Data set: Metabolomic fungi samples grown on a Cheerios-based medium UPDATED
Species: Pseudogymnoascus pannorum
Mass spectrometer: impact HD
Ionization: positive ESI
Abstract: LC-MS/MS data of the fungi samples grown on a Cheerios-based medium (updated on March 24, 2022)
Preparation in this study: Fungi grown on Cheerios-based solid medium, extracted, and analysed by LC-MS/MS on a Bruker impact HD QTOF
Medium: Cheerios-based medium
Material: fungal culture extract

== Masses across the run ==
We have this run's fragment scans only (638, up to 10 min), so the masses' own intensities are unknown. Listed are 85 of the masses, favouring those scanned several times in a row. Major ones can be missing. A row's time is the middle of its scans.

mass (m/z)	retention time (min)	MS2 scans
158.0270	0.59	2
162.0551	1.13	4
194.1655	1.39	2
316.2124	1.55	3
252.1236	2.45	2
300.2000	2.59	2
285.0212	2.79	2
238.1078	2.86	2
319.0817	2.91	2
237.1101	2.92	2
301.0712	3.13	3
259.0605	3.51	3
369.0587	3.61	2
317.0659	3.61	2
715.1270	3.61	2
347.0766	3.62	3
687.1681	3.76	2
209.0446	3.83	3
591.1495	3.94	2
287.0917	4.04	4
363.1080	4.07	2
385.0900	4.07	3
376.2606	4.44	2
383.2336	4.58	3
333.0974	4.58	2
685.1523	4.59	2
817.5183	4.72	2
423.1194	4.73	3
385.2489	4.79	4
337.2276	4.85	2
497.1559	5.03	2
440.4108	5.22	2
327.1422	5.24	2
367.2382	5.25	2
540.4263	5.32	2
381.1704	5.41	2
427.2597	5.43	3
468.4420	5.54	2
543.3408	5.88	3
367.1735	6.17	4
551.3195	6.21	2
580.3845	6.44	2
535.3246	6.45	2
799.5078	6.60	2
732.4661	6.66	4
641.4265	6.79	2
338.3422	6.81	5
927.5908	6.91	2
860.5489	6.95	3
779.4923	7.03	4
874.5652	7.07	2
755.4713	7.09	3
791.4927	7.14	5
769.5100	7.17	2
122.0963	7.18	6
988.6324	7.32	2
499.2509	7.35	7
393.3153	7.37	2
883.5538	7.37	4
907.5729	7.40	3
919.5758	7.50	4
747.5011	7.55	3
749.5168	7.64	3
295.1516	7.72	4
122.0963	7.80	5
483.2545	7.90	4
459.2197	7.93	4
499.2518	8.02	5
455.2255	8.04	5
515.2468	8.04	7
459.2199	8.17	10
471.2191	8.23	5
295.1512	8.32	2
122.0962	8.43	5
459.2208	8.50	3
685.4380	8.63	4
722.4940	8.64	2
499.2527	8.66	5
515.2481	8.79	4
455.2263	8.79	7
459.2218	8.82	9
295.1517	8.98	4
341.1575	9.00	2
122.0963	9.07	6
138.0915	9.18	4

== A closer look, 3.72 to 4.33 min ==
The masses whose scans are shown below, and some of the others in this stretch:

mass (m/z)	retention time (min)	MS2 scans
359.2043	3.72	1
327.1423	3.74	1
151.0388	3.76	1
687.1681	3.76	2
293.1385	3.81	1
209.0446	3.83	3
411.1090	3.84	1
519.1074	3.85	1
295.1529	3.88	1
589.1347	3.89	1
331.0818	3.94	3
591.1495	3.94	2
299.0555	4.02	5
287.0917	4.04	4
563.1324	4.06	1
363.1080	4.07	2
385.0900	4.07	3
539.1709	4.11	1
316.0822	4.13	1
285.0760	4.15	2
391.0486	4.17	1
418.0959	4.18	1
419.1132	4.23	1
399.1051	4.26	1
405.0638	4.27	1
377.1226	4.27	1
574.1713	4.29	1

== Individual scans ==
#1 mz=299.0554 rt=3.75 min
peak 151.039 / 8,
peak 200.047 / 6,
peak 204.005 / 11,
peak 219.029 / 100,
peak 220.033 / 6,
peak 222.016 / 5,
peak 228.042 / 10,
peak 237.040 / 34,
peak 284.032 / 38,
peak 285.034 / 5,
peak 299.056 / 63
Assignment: Ion formula probably C16H11O6+.
Peak formulas, by exact mass: 151.039 C8H7O3+ | 219.029 C11H7O5+ loss of C5H4O | 284.032 C15H8O6+• | 299.056 precursor

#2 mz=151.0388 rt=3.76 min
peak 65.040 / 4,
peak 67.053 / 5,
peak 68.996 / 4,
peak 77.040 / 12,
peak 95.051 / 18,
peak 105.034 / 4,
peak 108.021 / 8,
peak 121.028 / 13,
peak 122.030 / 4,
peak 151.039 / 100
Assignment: Ion formula probably C8H7O3+. May be an in-source fragment.

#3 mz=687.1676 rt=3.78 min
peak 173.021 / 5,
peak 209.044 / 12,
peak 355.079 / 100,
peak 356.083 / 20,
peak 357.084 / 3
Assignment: The ion is C34H32NaO14+.
Peak formulas, by exact mass: 173.021 C8H6NaO3+ | 209.044 C10H9O5+ | 355.079 C17H16NaO7+

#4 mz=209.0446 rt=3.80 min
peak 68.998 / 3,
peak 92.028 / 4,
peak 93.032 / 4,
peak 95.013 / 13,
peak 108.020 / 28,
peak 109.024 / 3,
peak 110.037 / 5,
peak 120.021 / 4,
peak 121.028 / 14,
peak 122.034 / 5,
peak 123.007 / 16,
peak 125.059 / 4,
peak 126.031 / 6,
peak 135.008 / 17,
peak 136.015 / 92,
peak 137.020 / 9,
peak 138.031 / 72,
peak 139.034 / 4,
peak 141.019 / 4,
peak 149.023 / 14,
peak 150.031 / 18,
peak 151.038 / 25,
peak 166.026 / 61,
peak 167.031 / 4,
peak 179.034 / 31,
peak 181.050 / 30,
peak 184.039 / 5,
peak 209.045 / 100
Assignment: The ion is C10H9O5+.
Peak formulas, by exact mass: 95.013 C5H3O2+ | 108.020 C6H4O2+• | 121.028 C7H5O2+ loss of C3H4O3 | 125.059 C7H9O2+ loss of C3O3 | 136.015 C7H4O3+• | 138.031 C7H6O3+• | 141.019 C6H5O4+ loss of C4H4O | 149.023 C8H5O3+ loss of C2H4O2 | 150.031 C8H6O3+• | 151.038 C8H7O3+ loss of C2H2O2 | 166.026 C8H6O4+• | 179.034 C9H7O4+ loss of CH2O | 181.050 C9H9O4+ loss of CO | 209.045 precursor

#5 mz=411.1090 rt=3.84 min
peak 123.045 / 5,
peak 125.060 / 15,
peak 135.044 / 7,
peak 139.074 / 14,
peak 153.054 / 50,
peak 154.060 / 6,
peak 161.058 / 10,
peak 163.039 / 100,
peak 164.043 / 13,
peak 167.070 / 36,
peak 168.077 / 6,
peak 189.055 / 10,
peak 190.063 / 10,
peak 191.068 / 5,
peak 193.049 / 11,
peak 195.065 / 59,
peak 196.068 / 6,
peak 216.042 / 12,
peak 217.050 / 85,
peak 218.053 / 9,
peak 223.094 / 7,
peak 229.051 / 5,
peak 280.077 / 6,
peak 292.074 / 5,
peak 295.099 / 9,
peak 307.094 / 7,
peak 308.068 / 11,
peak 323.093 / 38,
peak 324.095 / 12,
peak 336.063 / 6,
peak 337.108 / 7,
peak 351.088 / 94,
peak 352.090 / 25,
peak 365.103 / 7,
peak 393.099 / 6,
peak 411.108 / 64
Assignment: The ion is C22H19O8+.
Peak formulas, by exact mass: 125.060 C7H9O2+ | 135.044 C8H7O2+ | 139.074 C8H11O2+ | 153.054 C8H9O3+ | 163.039 C9H7O3+ | 167.070 C9H11O3+ | 189.055 C11H9O3+ | 190.063 C11H10O3+• | 193.049 C10H9O4+ | 195.065 C10H11O4+ | 216.042 C12H8O4+• | 217.050 C12H9O4+ | 308.068 C18H12O5+• | 337.108 C20H17O5+ loss of C2H2O3 | 365.103 C21H17O6+ loss of CH2O2 | 411.108 precursor

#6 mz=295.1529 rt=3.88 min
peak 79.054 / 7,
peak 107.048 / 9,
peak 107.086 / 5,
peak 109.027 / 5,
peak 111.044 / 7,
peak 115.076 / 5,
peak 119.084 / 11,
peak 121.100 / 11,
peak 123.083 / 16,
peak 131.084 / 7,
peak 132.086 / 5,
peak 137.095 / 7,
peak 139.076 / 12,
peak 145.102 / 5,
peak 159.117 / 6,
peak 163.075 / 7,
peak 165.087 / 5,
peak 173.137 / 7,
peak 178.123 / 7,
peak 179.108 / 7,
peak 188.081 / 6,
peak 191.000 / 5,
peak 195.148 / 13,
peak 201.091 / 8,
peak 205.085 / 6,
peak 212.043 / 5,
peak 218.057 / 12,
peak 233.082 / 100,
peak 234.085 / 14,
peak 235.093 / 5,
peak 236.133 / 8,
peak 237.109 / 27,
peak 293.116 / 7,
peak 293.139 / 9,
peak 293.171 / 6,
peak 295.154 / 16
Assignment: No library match. No confident formula. Fragments with one fitting formula: 159.117 C12H15+, 115.076 C6H11O2+, 111.044 C6H7O2+, 107.086 C8H11+, 79.054 C6H7+.

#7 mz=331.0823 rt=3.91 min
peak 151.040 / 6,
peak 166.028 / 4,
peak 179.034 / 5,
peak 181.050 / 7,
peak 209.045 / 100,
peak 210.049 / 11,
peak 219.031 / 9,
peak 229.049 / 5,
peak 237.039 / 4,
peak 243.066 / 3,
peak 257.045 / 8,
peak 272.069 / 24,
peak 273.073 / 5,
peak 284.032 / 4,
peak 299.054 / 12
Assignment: Tentatively Hydroxysulochrin, COC(=O)c1cc(O)cc(OC)c1C(=O)c1c(O)cc(CO)cc1O or a related isomer (C17H16O8, [M+H-H2O]+).
Candidates for C17H16O8 [M+H-H2O]+, with the chance of each: Hydroxysulochrin, COC(=O)c1cc(O)cc(OC)c1C(=O)c1c(O)cc(CO)cc1O (0.22) | not listed (0.78)
Peak formulas, by exact mass: 179.034 C9H7O4+ | 181.050 C9H9O4+ | 209.045 C10H9O5+ | 229.049 C13H9O4+ | 257.045 C14H9O5+ loss of C3H6O2 | 299.054 C16H11O6+ loss of CH4O

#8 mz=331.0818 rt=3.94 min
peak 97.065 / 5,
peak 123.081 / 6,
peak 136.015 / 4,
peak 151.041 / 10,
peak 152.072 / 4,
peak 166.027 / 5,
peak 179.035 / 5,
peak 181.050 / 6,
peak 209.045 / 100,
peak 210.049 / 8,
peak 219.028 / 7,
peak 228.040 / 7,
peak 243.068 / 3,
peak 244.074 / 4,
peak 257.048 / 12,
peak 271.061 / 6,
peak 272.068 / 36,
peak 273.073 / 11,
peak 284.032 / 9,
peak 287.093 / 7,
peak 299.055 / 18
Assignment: Tentatively Hydroxysulochrin, COC(=O)c1cc(O)cc(OC)c1C(=O)c1c(O)cc(CO)cc1O or a related isomer (C17H16O8, [M+H-H2O]+).
Candidates for C17H16O8 [M+H-H2O]+, with the chance of each: Hydroxysulochrin, COC(=O)c1cc(O)cc(OC)c1C(=O)c1c(O)cc(CO)cc1O (0.21) | not listed (0.79)
Peak formulas, by exact mass: 97.065 C6H9O+ | 179.035 C9H7O4+ | 181.050 C9H9O4+ | 209.045 C10H9O5+ | 219.028 C11H7O5+ | 271.061 C15H11O5+ loss of C2H4O2 | 272.068 C15H12O5+• | 299.055 C16H11O6+ loss of CH4O

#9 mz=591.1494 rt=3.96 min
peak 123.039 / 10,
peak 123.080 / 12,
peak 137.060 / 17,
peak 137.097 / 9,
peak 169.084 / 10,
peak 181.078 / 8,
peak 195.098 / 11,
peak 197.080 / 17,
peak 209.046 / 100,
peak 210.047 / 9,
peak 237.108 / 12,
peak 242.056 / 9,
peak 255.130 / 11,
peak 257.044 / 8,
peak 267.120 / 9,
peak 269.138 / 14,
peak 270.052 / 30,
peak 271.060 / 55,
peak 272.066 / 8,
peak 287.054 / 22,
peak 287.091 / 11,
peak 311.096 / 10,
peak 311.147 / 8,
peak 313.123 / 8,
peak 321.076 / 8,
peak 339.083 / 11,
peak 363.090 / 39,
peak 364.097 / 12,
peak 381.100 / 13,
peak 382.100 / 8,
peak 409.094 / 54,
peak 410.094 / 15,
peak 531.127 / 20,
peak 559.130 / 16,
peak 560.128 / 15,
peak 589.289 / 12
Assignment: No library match. No confident formula. Neutral losses: C2H4O2 to 531.127.

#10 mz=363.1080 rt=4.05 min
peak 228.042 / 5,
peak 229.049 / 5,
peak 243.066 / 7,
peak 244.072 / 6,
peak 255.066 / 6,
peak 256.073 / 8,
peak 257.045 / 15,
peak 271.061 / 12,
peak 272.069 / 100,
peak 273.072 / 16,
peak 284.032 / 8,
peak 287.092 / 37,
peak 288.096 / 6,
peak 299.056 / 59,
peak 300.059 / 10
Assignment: [M+H]+ of methyl asterrate (C18H18O8); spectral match. COC(=O)c1cc(O)cc(OC)c1Oc1cc(C)cc(O)c1C(=O)OC.
Peak formulas, by exact mass: 229.049 C13H9O4+ | 243.066 C14H11O4+ | 255.066 C15H11O4+ | 257.045 C14H9O5+ | 271.061 C15H11O5+ loss of C3H8O3 | 272.069 C15H12O5+• | 299.056 C16H11O6+

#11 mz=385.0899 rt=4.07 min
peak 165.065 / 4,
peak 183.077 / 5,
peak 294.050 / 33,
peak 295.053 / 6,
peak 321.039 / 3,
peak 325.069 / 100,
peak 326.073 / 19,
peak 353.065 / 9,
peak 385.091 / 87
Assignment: Comes out with scan 10, and together they fit one molecule, C18H18O8, as [M+H]+ there and [M+Na]+ here. That would make the ion C18H18NaO8+.
Peak formulas, by exact mass: 294.050 C15H11NaO5+• | 325.069 C16H14NaO6+ loss of C2H4O2 | 385.091 precursor

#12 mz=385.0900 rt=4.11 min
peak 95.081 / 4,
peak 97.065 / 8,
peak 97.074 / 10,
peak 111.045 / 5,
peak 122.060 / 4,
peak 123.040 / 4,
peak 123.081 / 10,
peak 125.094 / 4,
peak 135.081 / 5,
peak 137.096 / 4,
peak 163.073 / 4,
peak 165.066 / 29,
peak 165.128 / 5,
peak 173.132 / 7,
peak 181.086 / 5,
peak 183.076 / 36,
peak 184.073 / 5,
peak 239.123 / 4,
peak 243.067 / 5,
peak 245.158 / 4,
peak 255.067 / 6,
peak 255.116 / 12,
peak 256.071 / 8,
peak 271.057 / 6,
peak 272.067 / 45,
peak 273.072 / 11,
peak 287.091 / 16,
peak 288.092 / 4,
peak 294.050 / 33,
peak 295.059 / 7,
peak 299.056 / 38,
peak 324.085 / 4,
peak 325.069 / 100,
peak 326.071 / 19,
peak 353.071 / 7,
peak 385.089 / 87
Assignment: Elutes with scan 10, and the two masses fit one molecule, C18H18O8, as [M+H]+ there and [M+Na]+ here. [M+Na]+ of C18H18O8; best candidate, uncertain: methyl asterrate, COC(=O)c1cc(O)cc(OC)c1Oc1cc(C)cc(O)c1C(=O)OC.
Candidates for C18H18O8 [M+Na]+, with the chance of each: methyl asterrate, COC(=O)c1cc(O)cc(OC)c1Oc1cc(C)cc(O)c1C(=O)OC (0.63) | not listed (0.37)
Peak formulas, by exact mass: 97.065 C6H9O+ | 111.045 C6H7O2+ | 123.081 C8H11O+ | 135.081 C9H11O+ | 137.096 C9H13O+ | 163.073 C8H12NaO2+ | 181.086 C10H13O3+ | 271.057 C13H12NaO5+ | 272.067 C15H12O5+• | 287.091 C16H15O5+ loss of C2H3NaO3 | 294.050 C15H11NaO5+• | 295.059 C15H12NaO5+ loss of C3H6O3 | 299.056 C16H11O6+ | 325.069 C16H14NaO6+ loss of C2H4O2 | 385.089 precursor

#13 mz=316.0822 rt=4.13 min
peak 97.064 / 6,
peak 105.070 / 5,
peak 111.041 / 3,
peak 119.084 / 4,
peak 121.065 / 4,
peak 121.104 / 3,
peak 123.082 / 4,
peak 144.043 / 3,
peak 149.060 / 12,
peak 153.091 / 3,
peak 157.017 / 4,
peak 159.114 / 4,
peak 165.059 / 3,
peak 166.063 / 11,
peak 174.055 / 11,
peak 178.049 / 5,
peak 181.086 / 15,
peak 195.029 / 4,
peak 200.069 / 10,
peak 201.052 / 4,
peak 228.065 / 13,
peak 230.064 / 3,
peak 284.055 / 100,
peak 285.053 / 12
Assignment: Ion formula probably C16H14NO6+.
Peak formulas, by exact mass: 97.064 C6H9O+ | 105.070 C8H9+ | 121.065 C8H9O+ | 149.060 C9H9O2+ | 166.063 C9H10O3+• | 174.055 C10H8NO2+ | 178.049 C9H8NO3+ | 195.029 C9H7O5+ | 228.065 C13H10NO3+ loss of C3H4O3 | 284.055 C15H10NO5+ loss of CH4O

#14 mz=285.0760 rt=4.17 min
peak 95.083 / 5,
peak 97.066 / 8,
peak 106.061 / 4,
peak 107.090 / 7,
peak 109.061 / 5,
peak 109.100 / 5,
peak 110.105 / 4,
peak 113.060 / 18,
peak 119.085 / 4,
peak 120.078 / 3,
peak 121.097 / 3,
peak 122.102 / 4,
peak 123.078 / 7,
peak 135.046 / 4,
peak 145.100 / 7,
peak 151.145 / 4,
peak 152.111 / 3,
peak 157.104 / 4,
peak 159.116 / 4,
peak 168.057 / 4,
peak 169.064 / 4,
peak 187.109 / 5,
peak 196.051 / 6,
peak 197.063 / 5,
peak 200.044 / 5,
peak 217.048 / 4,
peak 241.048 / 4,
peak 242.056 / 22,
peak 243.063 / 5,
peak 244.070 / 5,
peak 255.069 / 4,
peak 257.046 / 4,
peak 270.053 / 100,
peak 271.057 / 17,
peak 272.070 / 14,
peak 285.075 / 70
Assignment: Ion C16H13O5+, likely [M+H]+ of C16H12O5; structure open.

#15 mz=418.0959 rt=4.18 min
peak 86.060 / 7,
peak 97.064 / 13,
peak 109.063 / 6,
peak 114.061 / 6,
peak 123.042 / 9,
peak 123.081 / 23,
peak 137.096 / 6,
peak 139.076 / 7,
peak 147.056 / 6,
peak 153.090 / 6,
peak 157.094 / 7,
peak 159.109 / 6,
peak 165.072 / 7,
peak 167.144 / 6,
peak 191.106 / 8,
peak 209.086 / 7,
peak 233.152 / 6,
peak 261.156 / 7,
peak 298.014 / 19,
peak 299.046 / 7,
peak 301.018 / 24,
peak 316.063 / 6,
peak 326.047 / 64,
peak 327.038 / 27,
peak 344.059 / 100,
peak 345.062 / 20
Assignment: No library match. No confident formula. Fragments with one fitting formula: 139.076 C8H11O2+, 137.096 C9H13O+, 123.081 C8H11O+, 86.060 C4H8NO+.

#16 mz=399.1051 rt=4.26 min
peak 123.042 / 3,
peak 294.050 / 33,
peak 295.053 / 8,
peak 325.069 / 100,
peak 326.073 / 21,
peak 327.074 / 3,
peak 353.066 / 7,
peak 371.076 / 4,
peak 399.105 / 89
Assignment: Ion formula probably C19H20NaO8+. A better scan would help confirm this.
Peak formulas, by exact mass: 294.050 C15H11NaO5+• | 325.069 C16H14NaO6+ loss of C3H6O2 | 399.105 precursor

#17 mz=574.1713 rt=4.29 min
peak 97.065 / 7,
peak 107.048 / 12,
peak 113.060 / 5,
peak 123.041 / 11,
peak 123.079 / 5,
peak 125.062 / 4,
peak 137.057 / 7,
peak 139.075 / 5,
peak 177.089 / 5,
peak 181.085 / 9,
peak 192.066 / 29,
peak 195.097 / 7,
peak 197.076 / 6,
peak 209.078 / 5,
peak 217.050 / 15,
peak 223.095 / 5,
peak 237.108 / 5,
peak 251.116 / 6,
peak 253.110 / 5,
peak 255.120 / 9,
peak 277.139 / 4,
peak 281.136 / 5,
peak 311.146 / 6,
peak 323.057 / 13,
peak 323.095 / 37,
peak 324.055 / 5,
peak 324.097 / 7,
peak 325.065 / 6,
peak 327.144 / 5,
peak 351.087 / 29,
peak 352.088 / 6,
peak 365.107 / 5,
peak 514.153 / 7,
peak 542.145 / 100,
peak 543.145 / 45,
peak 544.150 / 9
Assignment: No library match. No confident formula. Neutral losses: CH4O to 542.145. Fragments with one fitting formula: 97.065 C6H9O+.

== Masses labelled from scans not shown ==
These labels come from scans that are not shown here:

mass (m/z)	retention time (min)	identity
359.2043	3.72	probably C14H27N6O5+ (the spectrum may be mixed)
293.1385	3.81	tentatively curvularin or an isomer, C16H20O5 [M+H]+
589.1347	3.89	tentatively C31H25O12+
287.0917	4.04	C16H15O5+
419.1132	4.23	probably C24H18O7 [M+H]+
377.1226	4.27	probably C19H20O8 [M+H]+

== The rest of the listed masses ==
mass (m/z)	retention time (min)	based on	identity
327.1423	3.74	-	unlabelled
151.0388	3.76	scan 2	tentatively C8H7O3+
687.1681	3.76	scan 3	C34H32NaO14+
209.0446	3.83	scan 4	C10H9O5+
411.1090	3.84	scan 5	C22H19O8+
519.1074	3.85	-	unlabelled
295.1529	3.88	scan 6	unlabelled
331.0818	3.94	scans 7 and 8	tentatively Hydroxysulochrin or an isomer, C17H16O8 [M+H-H2O]+
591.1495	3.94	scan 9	unlabelled
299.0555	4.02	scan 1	tentatively C16H11O6+
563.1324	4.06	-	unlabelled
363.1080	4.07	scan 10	putatively methyl asterrate, C18H18O8 [M+H]+
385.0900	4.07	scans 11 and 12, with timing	probably [M+Na]+ of the molecule that gives 363.1080 (putatively methyl asterrate)
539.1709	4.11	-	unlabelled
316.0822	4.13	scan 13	tentatively C16H14NO6+
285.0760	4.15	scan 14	probably C16H12O5 [M+H]+
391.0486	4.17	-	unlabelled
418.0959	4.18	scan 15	unlabelled
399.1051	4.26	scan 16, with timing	probably [M+Na]+ of the molecule that gives 377.1226 (C19H20O8)
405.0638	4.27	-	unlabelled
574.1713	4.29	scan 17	unlabelled

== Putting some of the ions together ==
- At 4.07 min, 2 masses probably come from one molecule, putatively methyl asterrate (C18H18O8): 363.1080 [M+H]+ and 385.0900 [M+Na]+.
- At 4.27 min, 2 masses probably come from one molecule, C19H20O8: 377.1226 [M+H]+ and 399.1051 [M+Na]+.